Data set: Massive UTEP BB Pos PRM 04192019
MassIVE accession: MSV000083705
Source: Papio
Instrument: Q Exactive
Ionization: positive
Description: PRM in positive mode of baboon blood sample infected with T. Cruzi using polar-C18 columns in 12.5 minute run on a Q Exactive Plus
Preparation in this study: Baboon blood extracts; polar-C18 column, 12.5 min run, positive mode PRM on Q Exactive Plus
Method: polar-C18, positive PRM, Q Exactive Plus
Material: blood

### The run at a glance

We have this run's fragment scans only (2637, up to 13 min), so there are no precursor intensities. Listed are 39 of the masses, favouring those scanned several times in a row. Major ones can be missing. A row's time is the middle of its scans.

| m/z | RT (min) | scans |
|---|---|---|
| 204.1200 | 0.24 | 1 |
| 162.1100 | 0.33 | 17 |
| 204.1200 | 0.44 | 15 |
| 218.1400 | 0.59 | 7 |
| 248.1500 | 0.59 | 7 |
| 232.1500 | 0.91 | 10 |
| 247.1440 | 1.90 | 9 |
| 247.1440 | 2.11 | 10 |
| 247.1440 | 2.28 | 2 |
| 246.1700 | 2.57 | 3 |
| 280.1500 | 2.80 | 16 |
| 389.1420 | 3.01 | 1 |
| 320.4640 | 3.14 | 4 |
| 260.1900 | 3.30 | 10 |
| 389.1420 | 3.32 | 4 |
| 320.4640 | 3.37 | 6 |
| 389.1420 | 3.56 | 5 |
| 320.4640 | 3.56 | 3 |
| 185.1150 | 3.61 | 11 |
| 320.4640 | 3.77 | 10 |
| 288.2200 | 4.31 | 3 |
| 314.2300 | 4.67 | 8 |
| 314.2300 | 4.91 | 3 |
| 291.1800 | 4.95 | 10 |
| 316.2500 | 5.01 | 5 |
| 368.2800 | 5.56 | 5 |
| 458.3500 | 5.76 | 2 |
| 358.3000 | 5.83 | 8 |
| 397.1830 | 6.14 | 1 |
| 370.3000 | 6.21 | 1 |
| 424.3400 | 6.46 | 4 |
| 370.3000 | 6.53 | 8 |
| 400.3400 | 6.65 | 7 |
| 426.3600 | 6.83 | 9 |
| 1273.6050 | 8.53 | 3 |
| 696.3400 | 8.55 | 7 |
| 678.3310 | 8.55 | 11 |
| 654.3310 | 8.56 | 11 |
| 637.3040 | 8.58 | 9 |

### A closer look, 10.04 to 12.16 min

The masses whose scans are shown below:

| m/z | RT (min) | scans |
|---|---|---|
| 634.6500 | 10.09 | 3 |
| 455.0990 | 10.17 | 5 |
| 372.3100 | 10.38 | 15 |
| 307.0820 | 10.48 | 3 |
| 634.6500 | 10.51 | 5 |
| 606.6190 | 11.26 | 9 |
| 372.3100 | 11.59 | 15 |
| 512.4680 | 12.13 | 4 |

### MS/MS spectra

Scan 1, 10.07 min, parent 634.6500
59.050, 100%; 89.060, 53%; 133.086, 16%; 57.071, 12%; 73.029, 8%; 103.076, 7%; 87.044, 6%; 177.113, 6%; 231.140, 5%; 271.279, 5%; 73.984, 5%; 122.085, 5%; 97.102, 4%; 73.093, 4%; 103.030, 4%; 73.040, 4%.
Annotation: Fragments with one fitting formula: 89.060 C4H9O2+, 87.044 C4H7O2+, 73.029 C3H5O2+, 59.050 C3H7O+, 57.071 C4H9+. Possible markers: 89.060 (polyethylene glycol unit). Formula: undetermined. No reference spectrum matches.

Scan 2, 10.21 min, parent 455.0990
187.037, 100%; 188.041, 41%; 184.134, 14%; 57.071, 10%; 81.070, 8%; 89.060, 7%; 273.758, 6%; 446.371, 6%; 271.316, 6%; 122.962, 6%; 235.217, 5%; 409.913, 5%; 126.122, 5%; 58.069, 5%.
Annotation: Fragments with one fitting formula: 89.060 C4H9O2+, 81.070 C6H9+, 57.071 C4H9+. Formula: undetermined. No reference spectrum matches.

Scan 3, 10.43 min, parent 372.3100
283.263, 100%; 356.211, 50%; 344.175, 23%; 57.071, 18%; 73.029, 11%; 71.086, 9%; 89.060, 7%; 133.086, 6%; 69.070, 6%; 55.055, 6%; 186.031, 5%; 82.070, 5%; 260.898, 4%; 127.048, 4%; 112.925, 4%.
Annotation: Ion formula probably C21H42NO4+. This scan alone may not settle the call.
Fragment ions:
  283.263 C18H35O2+ (C3H7NO2 lost)
  73.029 C3H5O2+
  71.086 C5H11+
  69.070 C5H9+
  57.071 C4H9+
  55.055 C4H7+

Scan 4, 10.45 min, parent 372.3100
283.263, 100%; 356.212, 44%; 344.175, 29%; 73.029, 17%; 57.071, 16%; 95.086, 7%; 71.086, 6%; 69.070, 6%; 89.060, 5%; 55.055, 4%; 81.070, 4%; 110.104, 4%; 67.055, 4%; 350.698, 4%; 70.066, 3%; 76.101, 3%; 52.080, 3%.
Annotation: Ion formula probably C21H42NO4+. This scan alone may not settle the call.
Fragment ions:
  283.263 C18H35O2+ (C3H7NO2 lost)
  95.086 C7H11+
  81.070 C6H9+
  73.029 C3H5O2+
  71.086 C5H11+
  69.070 C5H9+
  57.071 C4H9+
  55.055 C4H7+

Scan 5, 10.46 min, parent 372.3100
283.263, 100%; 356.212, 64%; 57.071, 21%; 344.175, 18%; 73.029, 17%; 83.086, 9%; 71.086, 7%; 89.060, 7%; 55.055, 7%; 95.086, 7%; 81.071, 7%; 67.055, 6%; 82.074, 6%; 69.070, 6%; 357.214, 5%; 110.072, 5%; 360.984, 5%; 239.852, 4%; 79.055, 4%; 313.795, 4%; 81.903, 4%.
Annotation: Ion formula probably C21H42NO4+. This scan alone may not settle the call.
Fragment ions:
  283.263 C18H35O2+ (C3H7NO2 lost)
  95.086 C7H11+
  83.086 C6H11+
  81.071 C6H9+
  79.055 C6H7+
  73.029 C3H5O2+
  71.086 C5H11+
  69.070 C5H9+
  67.055 C5H7+
  57.071 C4H9+
  55.055 C4H7+

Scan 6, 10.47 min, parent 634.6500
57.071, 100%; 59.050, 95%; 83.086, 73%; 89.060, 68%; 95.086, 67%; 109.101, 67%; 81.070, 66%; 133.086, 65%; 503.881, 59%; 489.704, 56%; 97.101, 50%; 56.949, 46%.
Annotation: Ion formula probably C42H84NO2+. This scan alone may not settle the call.
Fragment ions:
  109.101 C8H13+
  97.101 C7H13+
  95.086 C7H11+
  83.086 C6H11+
  81.070 C6H9+
  59.050 C3H7O+
  57.071 C4H9+

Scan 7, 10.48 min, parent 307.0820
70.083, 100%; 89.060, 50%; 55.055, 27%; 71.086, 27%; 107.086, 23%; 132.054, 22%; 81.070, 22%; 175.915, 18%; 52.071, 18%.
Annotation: Fragments with one fitting formula: 107.086 C8H11+, 89.060 C4H9O2+, 81.070 C6H9+, 55.055 C4H7+. Possible markers: 89.060 (polyethylene glycol unit). Formula: undetermined. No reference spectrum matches.

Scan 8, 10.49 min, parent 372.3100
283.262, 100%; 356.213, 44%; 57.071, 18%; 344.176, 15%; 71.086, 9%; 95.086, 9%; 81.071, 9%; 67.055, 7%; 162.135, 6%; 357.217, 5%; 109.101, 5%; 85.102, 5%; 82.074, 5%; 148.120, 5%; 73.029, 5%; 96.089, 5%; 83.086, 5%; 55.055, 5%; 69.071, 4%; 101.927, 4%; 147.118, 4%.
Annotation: Ion formula probably C21H42NO4+.
Fragment ions:
  283.262 C18H35O2+ (C3H7NO2 lost)
  109.101 C8H13+
  95.086 C7H11+
  85.102 C6H13+
  83.086 C6H11+
  81.071 C6H9+
  73.029 C3H5O2+
  71.086 C5H11+
  69.071 C5H9+
  67.055 C5H7+
  57.071 C4H9+
  55.055 C4H7+

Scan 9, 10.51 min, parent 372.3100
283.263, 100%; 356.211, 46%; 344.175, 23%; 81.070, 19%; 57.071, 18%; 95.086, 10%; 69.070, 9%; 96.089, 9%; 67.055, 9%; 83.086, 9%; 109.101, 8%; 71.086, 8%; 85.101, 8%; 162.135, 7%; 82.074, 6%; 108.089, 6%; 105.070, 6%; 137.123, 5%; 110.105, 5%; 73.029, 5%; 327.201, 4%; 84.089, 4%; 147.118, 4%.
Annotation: Ion formula probably C21H42NO4+.
Fragment ions:
  283.263 C18H35O2+ (C3H7NO2 lost)
  109.101 C8H13+
  105.070 C8H9+
  95.086 C7H11+
  85.101 C6H13+
  83.086 C6H11+
  81.070 C6H9+
  73.029 C3H5O2+
  71.086 C5H11+
  69.070 C5H9+
  67.055 C5H7+
  57.071 C4H9+

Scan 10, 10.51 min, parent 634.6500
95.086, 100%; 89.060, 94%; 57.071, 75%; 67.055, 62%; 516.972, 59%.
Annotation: Ion formula probably C42H84NO2+.
Fragment ions:
  95.086 C7H11+
  67.055 C5H7+
  57.071 C4H9+

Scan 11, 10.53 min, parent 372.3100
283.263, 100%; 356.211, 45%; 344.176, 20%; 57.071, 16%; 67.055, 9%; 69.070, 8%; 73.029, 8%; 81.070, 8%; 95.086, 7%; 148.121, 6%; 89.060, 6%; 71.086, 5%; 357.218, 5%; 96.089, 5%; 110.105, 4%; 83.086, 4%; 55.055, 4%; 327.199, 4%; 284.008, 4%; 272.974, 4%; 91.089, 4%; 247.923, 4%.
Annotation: Ion formula probably C21H42NO4+.
Fragment ions:
  283.263 C18H35O2+ (C3H7NO2 lost)
  95.086 C7H11+
  83.086 C6H11+
  81.070 C6H9+
  73.029 C3H5O2+
  71.086 C5H11+
  69.070 C5H9+
  67.055 C5H7+
  57.071 C4H9+
  55.055 C4H7+

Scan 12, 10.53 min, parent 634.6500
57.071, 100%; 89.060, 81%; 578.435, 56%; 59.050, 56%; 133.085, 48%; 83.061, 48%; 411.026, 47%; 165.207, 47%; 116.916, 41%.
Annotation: Ion formula probably C42H84NO2+.

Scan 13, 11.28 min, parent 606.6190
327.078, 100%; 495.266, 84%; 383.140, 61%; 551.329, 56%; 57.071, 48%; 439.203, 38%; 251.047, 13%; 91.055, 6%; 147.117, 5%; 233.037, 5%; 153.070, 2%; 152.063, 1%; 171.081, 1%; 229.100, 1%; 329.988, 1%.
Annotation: Fragments with one fitting formula: 91.055 C7H7+, 57.071 C4H9+. Formula: undetermined. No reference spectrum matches.

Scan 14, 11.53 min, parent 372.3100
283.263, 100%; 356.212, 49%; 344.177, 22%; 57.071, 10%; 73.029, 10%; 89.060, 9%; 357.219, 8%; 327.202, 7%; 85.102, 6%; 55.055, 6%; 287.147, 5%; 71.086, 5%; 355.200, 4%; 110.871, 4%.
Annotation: Ion formula probably C21H42NO4+. This spectrum alone may not be enough to confirm it.
Fragment ions:
  283.263 C18H35O2+ (C3H7NO2 lost)
  85.102 C6H13+
  73.029 C3H5O2+
  71.086 C5H11+
  57.071 C4H9+
  55.055 C4H7+

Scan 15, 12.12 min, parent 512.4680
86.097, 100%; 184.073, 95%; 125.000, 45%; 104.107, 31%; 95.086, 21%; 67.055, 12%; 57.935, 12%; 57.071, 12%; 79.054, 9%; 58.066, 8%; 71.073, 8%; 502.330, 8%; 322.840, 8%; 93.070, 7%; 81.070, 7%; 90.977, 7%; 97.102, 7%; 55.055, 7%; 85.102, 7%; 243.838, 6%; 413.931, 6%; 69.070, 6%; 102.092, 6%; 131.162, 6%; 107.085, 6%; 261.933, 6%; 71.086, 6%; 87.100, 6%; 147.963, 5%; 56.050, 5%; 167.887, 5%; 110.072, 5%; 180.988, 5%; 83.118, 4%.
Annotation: Fragments with one fitting formula: 104.107 C5H14NO+, 97.102 C7H13+, 95.086 C7H11+, 93.070 C7H9+, 86.097 C5H12N+, 85.102 C6H13+, 81.070 C6H9+, 79.054 C6H7+, 71.086 C5H11+, 69.070 C5H9+, 67.055 C5H7+, 58.066 C3H8N+, 57.071 C4H9+, 56.050 C3H6N+, 55.055 C4H7+. Possible markers: 104.107 (choline). Formula: undetermined. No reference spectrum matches.

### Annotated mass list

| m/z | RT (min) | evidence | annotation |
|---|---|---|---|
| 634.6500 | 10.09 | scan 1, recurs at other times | not assigned (perhaps background, or a peak's tail) |
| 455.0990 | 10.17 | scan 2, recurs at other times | not assigned (perhaps background, or a peak's tail) |
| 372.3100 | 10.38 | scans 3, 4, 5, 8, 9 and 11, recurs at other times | tentatively C21H42NO4+ (perhaps background, or a peak's tail) |
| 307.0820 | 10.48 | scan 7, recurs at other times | not assigned (perhaps background, or a peak's tail) |
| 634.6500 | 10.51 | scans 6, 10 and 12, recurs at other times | tentatively C42H84NO2+ (perhaps background, or a peak's tail) |
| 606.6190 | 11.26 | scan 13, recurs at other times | not assigned (perhaps background, or a peak's tail) |
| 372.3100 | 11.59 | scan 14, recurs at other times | tentatively C21H42NO4+ (perhaps background, or a peak's tail) |
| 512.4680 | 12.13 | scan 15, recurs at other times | not assigned (perhaps background, or a peak's tail) |